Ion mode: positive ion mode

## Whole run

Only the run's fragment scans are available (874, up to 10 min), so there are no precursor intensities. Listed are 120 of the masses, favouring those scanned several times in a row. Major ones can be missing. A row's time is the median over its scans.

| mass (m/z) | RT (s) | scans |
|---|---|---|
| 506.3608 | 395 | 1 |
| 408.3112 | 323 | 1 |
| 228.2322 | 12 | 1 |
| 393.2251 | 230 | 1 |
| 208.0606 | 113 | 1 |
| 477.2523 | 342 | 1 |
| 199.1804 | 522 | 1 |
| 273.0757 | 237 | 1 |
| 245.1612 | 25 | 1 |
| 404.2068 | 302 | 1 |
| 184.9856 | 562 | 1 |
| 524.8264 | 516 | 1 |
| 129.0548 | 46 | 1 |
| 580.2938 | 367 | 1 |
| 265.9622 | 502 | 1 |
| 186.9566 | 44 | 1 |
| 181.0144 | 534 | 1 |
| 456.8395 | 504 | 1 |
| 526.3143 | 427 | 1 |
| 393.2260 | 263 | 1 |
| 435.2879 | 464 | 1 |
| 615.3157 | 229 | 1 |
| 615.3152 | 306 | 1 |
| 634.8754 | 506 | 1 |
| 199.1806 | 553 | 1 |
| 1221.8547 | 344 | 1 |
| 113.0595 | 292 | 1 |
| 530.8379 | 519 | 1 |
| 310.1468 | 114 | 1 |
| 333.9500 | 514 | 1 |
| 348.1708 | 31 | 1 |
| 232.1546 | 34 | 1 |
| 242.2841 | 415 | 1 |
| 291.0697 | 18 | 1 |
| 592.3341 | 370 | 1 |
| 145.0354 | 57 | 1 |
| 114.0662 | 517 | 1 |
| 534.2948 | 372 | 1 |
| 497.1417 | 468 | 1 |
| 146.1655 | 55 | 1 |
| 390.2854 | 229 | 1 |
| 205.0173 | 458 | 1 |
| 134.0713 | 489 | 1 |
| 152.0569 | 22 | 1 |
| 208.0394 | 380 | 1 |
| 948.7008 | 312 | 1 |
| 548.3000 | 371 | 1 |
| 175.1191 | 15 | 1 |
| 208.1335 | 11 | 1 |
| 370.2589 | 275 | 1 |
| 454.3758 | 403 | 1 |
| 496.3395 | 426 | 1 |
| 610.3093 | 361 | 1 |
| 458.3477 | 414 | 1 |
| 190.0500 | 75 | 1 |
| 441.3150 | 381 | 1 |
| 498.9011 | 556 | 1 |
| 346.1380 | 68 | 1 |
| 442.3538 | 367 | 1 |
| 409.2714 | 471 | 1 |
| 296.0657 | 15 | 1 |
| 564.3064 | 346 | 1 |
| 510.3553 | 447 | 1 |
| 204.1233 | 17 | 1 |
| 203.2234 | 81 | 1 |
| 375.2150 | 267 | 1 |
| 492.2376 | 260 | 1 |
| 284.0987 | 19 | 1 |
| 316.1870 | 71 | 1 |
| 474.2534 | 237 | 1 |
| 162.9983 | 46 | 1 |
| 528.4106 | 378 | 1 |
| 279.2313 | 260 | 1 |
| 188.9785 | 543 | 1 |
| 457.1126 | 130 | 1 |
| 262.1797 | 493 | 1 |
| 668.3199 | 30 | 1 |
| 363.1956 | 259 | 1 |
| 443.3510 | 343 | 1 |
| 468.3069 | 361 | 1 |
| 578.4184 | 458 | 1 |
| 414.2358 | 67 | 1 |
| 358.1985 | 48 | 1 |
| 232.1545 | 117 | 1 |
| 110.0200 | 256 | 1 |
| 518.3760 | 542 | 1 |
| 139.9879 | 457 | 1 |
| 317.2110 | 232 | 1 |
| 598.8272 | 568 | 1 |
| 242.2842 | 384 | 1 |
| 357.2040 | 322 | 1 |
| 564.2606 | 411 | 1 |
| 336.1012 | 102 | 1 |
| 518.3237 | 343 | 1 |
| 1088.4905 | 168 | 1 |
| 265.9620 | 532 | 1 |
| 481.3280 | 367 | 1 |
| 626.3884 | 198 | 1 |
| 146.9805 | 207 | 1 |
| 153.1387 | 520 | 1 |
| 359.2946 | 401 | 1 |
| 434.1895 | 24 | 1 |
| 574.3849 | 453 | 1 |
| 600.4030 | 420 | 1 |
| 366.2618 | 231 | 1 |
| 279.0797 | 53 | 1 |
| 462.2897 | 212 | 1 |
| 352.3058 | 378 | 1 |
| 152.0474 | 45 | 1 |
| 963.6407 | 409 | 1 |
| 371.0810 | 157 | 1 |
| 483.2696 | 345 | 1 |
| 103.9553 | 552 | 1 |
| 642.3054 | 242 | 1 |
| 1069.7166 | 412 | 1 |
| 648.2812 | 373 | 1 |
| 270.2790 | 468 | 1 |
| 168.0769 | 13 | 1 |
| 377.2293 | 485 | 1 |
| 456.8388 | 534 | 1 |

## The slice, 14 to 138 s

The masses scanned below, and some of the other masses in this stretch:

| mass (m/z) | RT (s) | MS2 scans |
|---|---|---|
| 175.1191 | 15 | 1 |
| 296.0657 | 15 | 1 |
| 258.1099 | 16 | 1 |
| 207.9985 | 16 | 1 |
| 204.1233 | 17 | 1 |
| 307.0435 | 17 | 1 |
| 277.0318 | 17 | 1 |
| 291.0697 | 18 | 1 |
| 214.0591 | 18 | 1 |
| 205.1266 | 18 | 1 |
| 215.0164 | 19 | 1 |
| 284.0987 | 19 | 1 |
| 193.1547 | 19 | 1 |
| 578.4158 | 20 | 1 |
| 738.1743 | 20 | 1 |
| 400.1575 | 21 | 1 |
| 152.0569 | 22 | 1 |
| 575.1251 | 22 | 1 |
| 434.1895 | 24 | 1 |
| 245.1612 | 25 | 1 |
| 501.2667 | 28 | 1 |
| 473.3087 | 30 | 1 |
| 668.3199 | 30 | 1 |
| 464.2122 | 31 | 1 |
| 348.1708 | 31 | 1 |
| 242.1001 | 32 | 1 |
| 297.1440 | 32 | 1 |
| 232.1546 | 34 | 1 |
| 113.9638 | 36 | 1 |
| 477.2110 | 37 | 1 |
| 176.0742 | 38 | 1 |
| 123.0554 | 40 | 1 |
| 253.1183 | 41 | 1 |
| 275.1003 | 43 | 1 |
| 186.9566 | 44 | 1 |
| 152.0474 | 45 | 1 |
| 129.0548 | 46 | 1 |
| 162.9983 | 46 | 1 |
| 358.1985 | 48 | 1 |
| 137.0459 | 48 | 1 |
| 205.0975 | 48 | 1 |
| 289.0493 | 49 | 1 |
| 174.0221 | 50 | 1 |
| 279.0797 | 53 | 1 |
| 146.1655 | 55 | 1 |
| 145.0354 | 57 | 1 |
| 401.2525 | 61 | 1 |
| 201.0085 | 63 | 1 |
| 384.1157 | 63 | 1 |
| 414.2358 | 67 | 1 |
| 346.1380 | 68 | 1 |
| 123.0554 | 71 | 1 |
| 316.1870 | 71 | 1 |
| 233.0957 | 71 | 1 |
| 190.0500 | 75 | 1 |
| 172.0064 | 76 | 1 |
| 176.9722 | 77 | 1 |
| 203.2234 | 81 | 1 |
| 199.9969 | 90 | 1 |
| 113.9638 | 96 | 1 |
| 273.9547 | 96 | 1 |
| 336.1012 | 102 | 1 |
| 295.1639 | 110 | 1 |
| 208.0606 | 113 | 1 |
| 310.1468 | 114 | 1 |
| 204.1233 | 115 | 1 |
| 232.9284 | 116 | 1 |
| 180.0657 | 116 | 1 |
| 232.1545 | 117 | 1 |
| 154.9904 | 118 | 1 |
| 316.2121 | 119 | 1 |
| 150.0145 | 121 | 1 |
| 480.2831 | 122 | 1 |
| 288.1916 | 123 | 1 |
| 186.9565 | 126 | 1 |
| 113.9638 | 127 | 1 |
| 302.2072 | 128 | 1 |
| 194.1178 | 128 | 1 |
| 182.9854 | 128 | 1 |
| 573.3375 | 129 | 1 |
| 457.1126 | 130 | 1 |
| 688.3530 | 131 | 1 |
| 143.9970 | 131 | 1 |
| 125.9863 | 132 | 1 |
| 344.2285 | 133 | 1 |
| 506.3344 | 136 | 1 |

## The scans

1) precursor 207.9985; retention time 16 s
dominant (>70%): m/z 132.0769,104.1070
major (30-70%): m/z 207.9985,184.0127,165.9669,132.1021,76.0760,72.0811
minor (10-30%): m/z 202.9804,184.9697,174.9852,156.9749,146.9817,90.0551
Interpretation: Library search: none. No formula scored well.

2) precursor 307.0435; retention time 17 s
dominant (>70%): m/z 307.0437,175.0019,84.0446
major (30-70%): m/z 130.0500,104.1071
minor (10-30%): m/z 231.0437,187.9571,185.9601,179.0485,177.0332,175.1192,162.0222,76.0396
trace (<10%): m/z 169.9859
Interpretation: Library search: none. Tentative formulas, best first: C8H12N4O7P+ 0.10. Neutral losses: C5H8O4 to 175.0019. Low-mass fragments fit 130.0500 C5H8NO3+, 104.1071 C5H14NO+, 84.0446 C4H6NO+, 76.0396 C2H6NO2+.

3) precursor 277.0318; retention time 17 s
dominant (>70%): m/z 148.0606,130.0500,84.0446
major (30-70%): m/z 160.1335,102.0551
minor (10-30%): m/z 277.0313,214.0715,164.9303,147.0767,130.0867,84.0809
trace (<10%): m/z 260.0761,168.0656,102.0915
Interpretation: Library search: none. Tentative formulas, best first: C9H13N2O4S2+ 0.09. Low-mass fragments fit 130.0500 C5H8NO3+, 102.0551 C4H8NO2+, 84.0446 C4H6NO+.

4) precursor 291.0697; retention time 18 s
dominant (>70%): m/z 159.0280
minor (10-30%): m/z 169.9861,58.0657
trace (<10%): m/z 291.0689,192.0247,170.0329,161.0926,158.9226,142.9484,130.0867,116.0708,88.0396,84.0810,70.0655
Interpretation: Tentatively Inosine, O=c1nc[nH]c2c1ncn2C1OC(CO)C(O)C1O or a related isomer (C10H12N4O5, [M+Na]+). (p = 0.60).
Chance of each structure for C10H12N4O5 [M+Na]+:
Inosine, O=c1nc[nH]c2c1ncn2C1OC(CO)C(O)C1O, p=41%
O=C1N=CN=C2C1C=NN2C1OC(CO)C(O)C1O, p=4%
2-(hydroxymethyl)-5-(7H-purin-6-yloxy)oxolane-3,4-diol, OCC1OC(Oc2ncnc3nc[nH]c23)C(O)C1O, p=3%
other, p=52%
Fragment ions:
291.0689: C10H12N4NaO5+ precursor
159.0280: C5H4N4NaO+
116.0708: C5H10NO2+
84.0810: C5H10N+
70.0655: C4H8N+
58.0657: C3H8N+

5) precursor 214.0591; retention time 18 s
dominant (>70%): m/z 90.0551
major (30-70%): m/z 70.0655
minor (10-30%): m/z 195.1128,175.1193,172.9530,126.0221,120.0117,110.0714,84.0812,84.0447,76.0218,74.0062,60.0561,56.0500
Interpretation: Tentative composition C6H13KN3O3+. This scan alone may not settle the call. (p = 0.74).
Chance of each structure for C6H13N3O3 [M+K]+:
Citrulline, NC(=O)NCCCC(N)C(=O)O, p=18%
other, p=82%
Fragment ions:
110.0714: C5H8N3+
90.0551: C3H8NO2+
84.0812: C5H10N+
84.0447: C4H6NO+
70.0655: C4H8N+
56.0500: C3H6N+

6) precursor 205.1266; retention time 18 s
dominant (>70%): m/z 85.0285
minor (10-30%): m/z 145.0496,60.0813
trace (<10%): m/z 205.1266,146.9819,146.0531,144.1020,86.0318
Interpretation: The ion is C9H18NO4+. (p = 0.98) Class: Carboxylic acids and derivatives. What was isolated is the M+1 isotope of that ion.

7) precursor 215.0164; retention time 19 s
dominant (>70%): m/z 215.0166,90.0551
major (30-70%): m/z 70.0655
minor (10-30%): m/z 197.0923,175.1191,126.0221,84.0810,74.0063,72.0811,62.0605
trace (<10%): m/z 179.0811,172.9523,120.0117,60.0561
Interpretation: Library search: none. No formula scored well.

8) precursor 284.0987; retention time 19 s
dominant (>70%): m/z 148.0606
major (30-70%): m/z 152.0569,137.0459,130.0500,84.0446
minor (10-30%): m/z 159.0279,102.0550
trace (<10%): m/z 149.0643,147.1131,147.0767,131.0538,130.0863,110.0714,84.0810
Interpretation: C10H14N5O5+; most likely C10H13N5O5 as [M+H]+. No structure assigned. This scan alone may not settle the call. (p = 0.70).
Chance of each structure for C10H13N5O5 [M+H]+:
Crotonoside, Nc1nc(O)nc2c1ncn2C1OC(CO)C(O)C1O, p=10%
Guanosine, Nc1nc2c(ncn2C2OC(CO)C(O)C2O)c(=O)[nH]1, p=4%
7-beta-Ribofuranosylguanine, Nc1nc2ncn(C3OC(CO)C(O)C3O)c2c(=O)[nH]1, p=4%
other, p=82%
Fragment ions:
159.0279: C4H5N3O4+•
152.0569: C5H6N5O+
148.0606: C5H10NO4+
137.0459: C5H5N4O+
130.0500: C5H8NO3+
102.0550: C4H8NO2+
84.0810: C5H10N+
84.0446: C4H6NO+

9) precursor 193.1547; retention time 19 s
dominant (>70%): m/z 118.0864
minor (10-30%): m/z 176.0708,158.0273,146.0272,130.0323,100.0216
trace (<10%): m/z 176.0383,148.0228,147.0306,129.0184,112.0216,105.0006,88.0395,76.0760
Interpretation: Tentative composition C8H21N2O3+. Another ion of the same compound would help confirm this. (p = 0.79).
Fragment ions:
118.0864: C5H12NO2+ (C3H9NO lost)

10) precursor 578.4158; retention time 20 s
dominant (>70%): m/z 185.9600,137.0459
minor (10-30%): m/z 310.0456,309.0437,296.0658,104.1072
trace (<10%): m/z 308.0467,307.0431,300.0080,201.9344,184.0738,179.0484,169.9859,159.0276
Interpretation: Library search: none. No formula scored well. Low-mass fragments fit 137.0459 C5H5N4O+, 104.1072 C5H14NO+.

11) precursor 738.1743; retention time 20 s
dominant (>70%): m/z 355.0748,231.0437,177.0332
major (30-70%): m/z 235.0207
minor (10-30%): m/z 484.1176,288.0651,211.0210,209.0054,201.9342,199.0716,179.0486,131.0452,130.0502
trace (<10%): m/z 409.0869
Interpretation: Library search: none. No formula scored well. Low-mass fragments fit 130.0502 C5H8NO3+.

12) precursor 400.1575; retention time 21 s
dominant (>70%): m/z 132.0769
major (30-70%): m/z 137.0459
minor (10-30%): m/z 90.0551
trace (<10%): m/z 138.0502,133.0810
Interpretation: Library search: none. No formula scored well. Low-mass fragments fit 137.0459 C5H5N4O+, 90.0551 C3H8NO2+.

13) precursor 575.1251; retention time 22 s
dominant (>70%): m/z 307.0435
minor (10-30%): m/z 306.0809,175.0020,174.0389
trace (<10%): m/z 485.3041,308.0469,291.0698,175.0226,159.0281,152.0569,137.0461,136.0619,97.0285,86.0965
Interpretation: Appears at about the same time as scan 4, and together they fit one molecule, C10H12N4O5, as [M+Na]+ there and [2M+K]+ here. Going by this scan only: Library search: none. Tentative formulas, best first: C16H29N6O13P2+ 0.09. Low-mass fragments fit 136.0619 C5H6N5+.

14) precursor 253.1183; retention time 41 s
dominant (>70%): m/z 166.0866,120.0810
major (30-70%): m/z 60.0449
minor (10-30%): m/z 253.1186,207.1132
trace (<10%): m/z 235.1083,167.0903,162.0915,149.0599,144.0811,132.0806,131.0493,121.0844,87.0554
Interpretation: Neutral formula C12H16N2O4 ([M+H]+); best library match Ser-phe, SMILES c1cccc(CC(NC(=O)C(N)CO)C(=O)O)c1.
Fragment ions:
253.1186: C12H17N2O4+ precursor
235.1083: C12H15N2O3+ (H2O lost)
207.1132: C11H15N2O2+ (CH2O2 lost)
166.0866: C9H12NO2+ from *NC(Cc1ccccc1)C(=O)O
162.0915: C10H12NO+ (C2H5NO3 lost)
149.0599: C9H9O2+ from *C(Cc1ccccc1)C(=O)O
144.0811: C10H10N+
131.0493: C9H7O+
120.0810: C8H10N+ phenylalanine immonium
87.0554: C3H7N2O+
60.0449: C2H6NO+

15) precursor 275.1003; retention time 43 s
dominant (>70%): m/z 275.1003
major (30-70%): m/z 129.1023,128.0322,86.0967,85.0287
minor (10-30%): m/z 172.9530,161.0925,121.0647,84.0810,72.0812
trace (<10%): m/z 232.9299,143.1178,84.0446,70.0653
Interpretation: Comes out with scan 14, and together they fit one molecule, C12H16N2O4, as [M+H]+ there and [M+Na]+ here. That would make the ion C12H16N2NaO4+.
Fragment ions:
275.1003: C12H16N2NaO4+ precursor
161.0925: C6H13N2O3+
129.1023: C6H13N2O+
128.0322: C3H7NNaO3+
121.0647: C8H9O+
86.0967: C5H12N+
85.0287: C4H5O2+
84.0810: C5H10N+
84.0446: C4H6NO+
72.0812: C4H10N+
70.0653: C4H8N+

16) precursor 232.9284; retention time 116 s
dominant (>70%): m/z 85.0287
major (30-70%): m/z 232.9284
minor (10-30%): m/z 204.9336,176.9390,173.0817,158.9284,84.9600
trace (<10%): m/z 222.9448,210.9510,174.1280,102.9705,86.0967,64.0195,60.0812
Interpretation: Likely inorganic or metal-containing ion. (p = 0.80)

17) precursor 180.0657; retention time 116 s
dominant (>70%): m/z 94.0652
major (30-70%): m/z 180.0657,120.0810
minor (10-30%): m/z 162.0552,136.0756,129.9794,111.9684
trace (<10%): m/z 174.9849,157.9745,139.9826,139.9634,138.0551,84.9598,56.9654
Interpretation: [M+H]+ of C9H9NO3, probably 4-Acetamidobenzoic acid, CC(=O)Nc1ccc(C(=O)O)cc1. (p = 0.85).
Chance of each structure for C9H9NO3 [M+H]+:
4-Acetamidobenzoic acid, CC(=O)Nc1ccc(C(=O)O)cc1, p=85%
other, p=15%
Fragment ions:
180.0657: C9H10NO3+ precursor
162.0552: C9H8NO2+ (H2O lost)
138.0551: C7H8NO2+ (C2H2O lost)
136.0756: C8H10NO+ (CO2 lost)
94.0652: C6H8N+ (C3H2O3 lost)

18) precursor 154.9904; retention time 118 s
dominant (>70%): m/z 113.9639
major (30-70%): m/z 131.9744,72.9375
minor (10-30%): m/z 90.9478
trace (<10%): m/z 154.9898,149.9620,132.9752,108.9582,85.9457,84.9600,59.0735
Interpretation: Likely inorganic or metal-containing ion. (p = 0.80)

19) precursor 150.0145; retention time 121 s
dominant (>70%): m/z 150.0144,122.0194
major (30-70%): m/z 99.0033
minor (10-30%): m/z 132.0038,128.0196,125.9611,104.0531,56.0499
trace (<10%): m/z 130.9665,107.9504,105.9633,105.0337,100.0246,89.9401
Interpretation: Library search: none. No formula scored well. Neutral losses: H2O to 132.0038, CO to 122.0194.

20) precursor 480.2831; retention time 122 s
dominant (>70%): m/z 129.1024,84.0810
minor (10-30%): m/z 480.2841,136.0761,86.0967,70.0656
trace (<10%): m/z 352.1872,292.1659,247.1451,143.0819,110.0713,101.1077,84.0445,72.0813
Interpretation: Tentative composition C23H38N5O6+. This scan alone may not settle the call. (p = 0.70).
Fragment ions:
480.2841: C23H38N5O6+ precursor
352.1872: C17H26N3O5+
247.1451: C14H19N2O2+
136.0761: C8H10NO+
129.1024: C6H13N2O+
86.0967: C5H12N+
84.0810: C5H10N+
72.0813: C4H10N+
70.0656: C4H8N+

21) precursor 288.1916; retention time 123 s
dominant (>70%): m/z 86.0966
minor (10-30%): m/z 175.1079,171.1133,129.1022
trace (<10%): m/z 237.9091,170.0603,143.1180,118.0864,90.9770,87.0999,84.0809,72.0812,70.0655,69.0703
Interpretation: Tentatively Ile-Gly-Val, CCC(C)C(N)C(=O)NCC(=O)NC(C(=O)O)C(C)C or a related isomer (C13H25N3O4, [M+H]+). (p = 0.56). Class: Polypeptides.
Fragment ions:
175.1079: C7H15N2O3+
171.1133: C8H15N2O2+
143.1180: C7H15N2O+
129.1022: C6H13N2O+
118.0864: C5H12NO2+
86.0966: C5H12N+
84.0809: C5H10N+
72.0812: C4H10N+
69.0703: C5H9+

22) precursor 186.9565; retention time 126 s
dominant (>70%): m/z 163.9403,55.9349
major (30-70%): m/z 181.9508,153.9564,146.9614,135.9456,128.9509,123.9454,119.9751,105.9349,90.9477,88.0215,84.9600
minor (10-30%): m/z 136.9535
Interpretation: Likely inorganic or metal-containing ion. (p = 0.80)

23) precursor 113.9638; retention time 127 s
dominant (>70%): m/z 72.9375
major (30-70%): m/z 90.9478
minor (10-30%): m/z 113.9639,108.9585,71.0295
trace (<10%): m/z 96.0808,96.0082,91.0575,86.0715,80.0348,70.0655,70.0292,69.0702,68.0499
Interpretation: Probably not a sample metabolite as such: iron adduct ion, FeC2H4NO+. (p = 0.97)

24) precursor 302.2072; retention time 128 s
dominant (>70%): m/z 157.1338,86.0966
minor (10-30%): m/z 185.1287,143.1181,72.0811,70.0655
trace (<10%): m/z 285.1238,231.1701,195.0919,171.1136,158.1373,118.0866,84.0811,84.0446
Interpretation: Tentatively Ala-Ile-Val, CCC(C)C(NC(=O)C(C)N)C(=O)NC(C(=O)O)C(C)C or a related isomer (C14H27N3O4, [M+H]+). (p = 0.56).
Fragment ions:
231.1701: C11H23N2O3+ (C3H5NO lost)
185.1287: C9H17N2O2+
171.1136: C8H15N2O2+
157.1338: C8H17N2O+
143.1181: C7H15N2O+
118.0866: C5H12NO2+
86.0966: C5H12N+
84.0811: C5H10N+
84.0446: C4H6NO+
72.0811: C4H10N+
70.0655: C4H8N+

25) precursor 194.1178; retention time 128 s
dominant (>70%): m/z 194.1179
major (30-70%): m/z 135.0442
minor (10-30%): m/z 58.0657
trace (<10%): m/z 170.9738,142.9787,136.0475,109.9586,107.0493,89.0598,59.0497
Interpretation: [M]+ of C11H16NO2; best candidate, uncertain: (4-carboxyphenyl)methyl-trimethylazanium, C[N+](C)(C)Cc1ccc(C(=O)O)cc1. (p = 0.57).
Chance of each structure for C11H16NO2 [M]+:
(4-carboxyphenyl)methyl-trimethylazanium, C[N+](C)(C)Cc1ccc(C(=O)O)cc1, p=57%
(3-carboxyphenyl)methyl-trimethylazanium, C[N+](C)(C)Cc1cccc(C(=O)O)c1, p=6%
other, p=37%
Fragment ions:
194.1179: C11H16NO2+ precursor
135.0442: C8H7O2+ (C3H9N lost)
107.0493: C7H7O+ (C4H9NO lost)
58.0657: C3H8N+

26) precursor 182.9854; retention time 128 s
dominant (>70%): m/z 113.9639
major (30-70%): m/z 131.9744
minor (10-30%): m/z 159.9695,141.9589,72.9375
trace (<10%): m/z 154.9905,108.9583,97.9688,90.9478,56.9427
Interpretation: Likely inorganic or metal-containing ion. (p = 0.80)

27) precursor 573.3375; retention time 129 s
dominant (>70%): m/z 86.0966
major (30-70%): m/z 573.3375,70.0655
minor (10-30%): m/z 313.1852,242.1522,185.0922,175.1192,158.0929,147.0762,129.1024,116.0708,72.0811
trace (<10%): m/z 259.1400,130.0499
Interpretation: Tentative composition C24H45N8O8+. (p = 0.64).
Fragment ions:
573.3375: C24H45N8O8+ precursor
313.1852: C13H29O8+
259.1400: C10H19N4O4+
185.0922: C8H13N2O3+
175.1192: C6H15N4O2+
158.0929: C6H12N3O2+
147.0762: C5H11N2O3+
130.0499: C5H8NO3+
129.1024: C6H13N2O+
116.0708: C5H10NO2+
86.0966: C5H12N+
72.0811: C4H10N+
70.0655: C4H8N+

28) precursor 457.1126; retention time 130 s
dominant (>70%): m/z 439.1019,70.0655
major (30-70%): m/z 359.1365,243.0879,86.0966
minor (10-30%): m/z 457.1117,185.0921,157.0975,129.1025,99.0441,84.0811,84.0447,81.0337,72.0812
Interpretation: [M+H]+ of C17H21N4O9P, probably flavin mononucleotide, Cc1cc2nc3c(O)nc(=O)nc-3n(CC(O)C(O)C(O)COP(=O)(O)O)c2cc1C. (p = 0.86). Class: Pteridines and derivatives.
Chance of each structure for C17H21N4O9P [M+H]+:
flavin mononucleotide, Cc1cc2nc3c(O)nc(=O)nc-3n(CC(O)C(O)C(O)COP(=O)(O)O)c2cc1C, p=86%
Cc1cc2nc3c(=O)[nH]c(=O)nc-3n(CC(O)C(OP(=O)(O)O)C(O)CO)c2cc1C, p=4%
other, p=10%
Fragment ions:
457.1117: C17H22N4O9P+ precursor
439.1019: C17H20N4O8P+ (H2O lost)
359.1365: C17H19N4O5+ from *CC(O)C(O)C(O)Cn1c2nc(=O)nc(O)c-2nc2cc(C)c(C)cc21
243.0879: C12H11N4O2+ from *n1c2nc(=O)nc(O)c-2nc2cc(C)c(C)cc21
185.0921: C8H13N2O3+
157.0975: C7H13N2O2+
129.1025: C6H13N2O+
99.0441: C5H7O2+
86.0966: C5H12N+
84.0811: C5H10N+
84.0447: C4H6NO+
81.0337: C5H5O+
72.0812: C4H10N+
70.0655: C4H8N+

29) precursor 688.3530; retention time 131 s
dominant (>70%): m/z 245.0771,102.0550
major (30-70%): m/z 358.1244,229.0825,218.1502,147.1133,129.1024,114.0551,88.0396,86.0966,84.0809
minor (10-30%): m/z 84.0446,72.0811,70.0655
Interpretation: Tentative composition C29H50N7O12+. (p = 0.62).
Fragment ions:
245.0771: C9H13N2O6+
218.1502: C9H20N3O3+
147.1133: C6H15N2O2+
129.1024: C6H13N2O+
114.0551: C5H8NO2+
102.0550: C4H8NO2+
88.0396: C3H6NO2+
86.0966: C5H12N+
84.0809: C5H10N+
84.0446: C4H6NO+
72.0811: C4H10N+
70.0655: C4H8N+

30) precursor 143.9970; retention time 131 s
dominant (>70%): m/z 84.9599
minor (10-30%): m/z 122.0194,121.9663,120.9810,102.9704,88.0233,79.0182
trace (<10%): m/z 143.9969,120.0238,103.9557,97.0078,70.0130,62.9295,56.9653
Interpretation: Likely inorganic or metal-containing ion. (p = 0.80)

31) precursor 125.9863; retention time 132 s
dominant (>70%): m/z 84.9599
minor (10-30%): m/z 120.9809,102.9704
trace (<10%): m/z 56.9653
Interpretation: Probably not a sample metabolite as such: calcium adduct ion, CaC3H4NO2+. (p = 0.65)

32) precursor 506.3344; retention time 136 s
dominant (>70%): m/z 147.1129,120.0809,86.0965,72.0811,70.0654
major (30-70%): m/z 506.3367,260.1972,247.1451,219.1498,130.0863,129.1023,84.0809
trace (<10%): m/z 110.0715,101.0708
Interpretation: Tentative composition C26H44N5O5+. (p = 0.61). Class: Polypeptides.
Fragment ions:
506.3367: C26H44N5O5+ precursor
260.1972: C12H26N3O3+
247.1451: C14H19N2O2+
219.1498: C13H19N2O+
147.1129: C6H15N2O2+
130.0863: C6H12NO2+
129.1023: C6H13N2O+
120.0809: C8H10N+
110.0715: C5H8N3+
101.0708: C4H9N2O+
86.0965: C5H12N+
84.0809: C5H10N+
72.0811: C4H10N+
70.0654: C4H8N+

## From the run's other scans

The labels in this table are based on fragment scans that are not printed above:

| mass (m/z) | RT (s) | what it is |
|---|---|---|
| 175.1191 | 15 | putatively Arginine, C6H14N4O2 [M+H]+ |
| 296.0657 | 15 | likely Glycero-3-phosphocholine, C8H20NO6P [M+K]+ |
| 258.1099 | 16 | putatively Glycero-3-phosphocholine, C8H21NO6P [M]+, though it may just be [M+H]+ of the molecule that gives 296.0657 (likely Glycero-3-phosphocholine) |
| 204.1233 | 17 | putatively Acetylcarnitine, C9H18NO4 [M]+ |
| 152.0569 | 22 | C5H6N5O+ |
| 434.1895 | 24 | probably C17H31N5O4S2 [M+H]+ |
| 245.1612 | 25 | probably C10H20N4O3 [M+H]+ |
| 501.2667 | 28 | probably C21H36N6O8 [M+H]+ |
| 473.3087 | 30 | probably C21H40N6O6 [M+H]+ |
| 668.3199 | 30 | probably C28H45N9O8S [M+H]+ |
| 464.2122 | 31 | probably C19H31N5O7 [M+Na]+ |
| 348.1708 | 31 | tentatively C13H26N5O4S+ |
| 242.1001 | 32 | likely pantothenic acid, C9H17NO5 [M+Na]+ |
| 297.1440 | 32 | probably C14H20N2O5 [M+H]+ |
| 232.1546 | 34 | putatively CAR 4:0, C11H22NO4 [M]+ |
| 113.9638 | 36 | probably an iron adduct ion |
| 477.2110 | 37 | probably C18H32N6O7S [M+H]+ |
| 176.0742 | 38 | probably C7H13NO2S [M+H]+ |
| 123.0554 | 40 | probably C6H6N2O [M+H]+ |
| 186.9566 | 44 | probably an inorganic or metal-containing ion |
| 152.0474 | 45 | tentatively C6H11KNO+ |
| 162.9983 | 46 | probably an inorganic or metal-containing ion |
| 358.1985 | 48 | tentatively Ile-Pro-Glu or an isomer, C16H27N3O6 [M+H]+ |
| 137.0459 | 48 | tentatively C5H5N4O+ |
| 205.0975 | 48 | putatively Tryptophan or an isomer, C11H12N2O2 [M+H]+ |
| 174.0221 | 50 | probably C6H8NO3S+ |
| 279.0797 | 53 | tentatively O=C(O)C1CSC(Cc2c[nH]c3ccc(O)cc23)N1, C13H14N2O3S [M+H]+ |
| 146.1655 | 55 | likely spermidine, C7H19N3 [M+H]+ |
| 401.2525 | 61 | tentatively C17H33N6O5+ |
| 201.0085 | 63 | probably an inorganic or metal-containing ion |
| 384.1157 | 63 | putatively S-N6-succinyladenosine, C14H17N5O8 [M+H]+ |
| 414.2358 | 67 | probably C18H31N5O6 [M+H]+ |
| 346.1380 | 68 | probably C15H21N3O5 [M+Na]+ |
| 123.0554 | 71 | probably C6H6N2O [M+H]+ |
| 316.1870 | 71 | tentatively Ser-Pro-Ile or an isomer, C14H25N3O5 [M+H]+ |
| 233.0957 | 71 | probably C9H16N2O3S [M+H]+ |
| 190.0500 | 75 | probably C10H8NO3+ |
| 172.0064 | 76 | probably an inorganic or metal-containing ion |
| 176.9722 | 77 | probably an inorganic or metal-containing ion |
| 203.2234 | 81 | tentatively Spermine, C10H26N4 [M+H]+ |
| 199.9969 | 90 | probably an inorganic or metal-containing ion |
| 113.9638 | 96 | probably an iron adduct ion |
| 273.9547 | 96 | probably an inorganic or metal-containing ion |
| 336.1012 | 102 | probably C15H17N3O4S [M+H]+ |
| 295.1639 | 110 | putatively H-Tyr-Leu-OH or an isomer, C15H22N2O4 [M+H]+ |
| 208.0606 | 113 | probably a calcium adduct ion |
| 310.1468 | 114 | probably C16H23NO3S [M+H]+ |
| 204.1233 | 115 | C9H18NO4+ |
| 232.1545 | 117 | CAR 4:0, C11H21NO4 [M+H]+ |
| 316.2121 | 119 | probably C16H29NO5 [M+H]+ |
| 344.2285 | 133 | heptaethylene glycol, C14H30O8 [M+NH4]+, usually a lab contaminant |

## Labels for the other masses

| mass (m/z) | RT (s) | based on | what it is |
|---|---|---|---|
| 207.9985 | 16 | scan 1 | not assigned |
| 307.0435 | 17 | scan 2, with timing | probably [M+K]+ of the molecule that gives 291.0697 (tentatively Inosine or an isomer) |
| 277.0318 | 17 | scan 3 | not assigned |
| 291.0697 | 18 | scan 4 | tentatively Inosine or an isomer, C10H12N4O5 [M+Na]+ |
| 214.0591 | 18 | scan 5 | tentatively C6H13KN3O3+ |
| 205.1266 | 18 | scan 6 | perhaps an isotope peak of C9H18NO4+ |
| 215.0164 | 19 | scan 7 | not assigned |
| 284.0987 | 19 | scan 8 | probably C10H13N5O5 [M+H]+ |
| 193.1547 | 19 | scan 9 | tentatively C8H21N2O3+ |
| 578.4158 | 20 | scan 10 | not assigned |
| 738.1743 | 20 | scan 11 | not assigned |
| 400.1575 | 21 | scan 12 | not assigned |
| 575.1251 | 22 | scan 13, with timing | probably [2M+K]+ of the molecule that gives 291.0697 (tentatively Inosine or an isomer) |
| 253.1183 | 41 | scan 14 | putatively Ser-phe, C12H16N2O4 [M+H]+ |
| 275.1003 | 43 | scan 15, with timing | probably [M+Na]+ of the molecule that gives 253.1183 (putatively Ser-phe) |
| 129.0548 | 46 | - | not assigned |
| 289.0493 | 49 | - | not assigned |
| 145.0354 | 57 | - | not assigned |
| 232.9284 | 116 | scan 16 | probably an inorganic or metal-containing ion |
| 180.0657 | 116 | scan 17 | likely 4-Acetamidobenzoic acid, C9H9NO3 [M+H]+ |
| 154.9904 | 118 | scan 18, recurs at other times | probably an inorganic or metal-containing ion (perhaps background, or a peak's tail) |
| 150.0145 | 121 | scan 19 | not assigned |
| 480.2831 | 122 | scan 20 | tentatively C23H38N5O6+ |
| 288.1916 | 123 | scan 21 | tentatively Ile-Gly-Val or an isomer, C13H25N3O4 [M+H]+ |
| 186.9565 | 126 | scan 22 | probably an inorganic or metal-containing ion |
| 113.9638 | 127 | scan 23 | probably an iron adduct ion |
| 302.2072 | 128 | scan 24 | tentatively Ala-Ile-Val or an isomer, C14H27N3O4 [M+H]+ |
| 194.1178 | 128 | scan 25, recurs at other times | tentatively (4-carboxyphenyl)methyl-trimethylazanium, C11H16NO2 [M]+, usually a lab contaminant (perhaps background, or a peak's tail) |
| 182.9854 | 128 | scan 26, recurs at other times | probably an inorganic or metal-containing ion (perhaps background, or a peak's tail) |
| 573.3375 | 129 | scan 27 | tentatively C24H45N8O8+ |
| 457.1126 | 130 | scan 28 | likely flavin mononucleotide, C17H21N4O9P [M+H]+ |
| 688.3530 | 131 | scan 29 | tentatively C29H50N7O12+ |
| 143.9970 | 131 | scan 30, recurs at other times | probably an inorganic or metal-containing ion (perhaps background, or a peak's tail) |
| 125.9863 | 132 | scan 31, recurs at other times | probably a calcium adduct ion (perhaps background, or a peak's tail) |
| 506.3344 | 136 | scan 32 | tentatively C26H44N5O5+ |

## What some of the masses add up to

- At 18 s, 3 masses probably come from one molecule, tentatively Inosine or an isomer (C10H12N4O5): 291.0697 [M+Na]+, 307.0435 [M+K]+ and 575.1251 [2M+K]+.
- At 41 s, 2 masses probably come from one molecule, putatively Ser-phe (C12H16N2O4): 253.1183 [M+H]+ and 275.1003 [M+Na]+.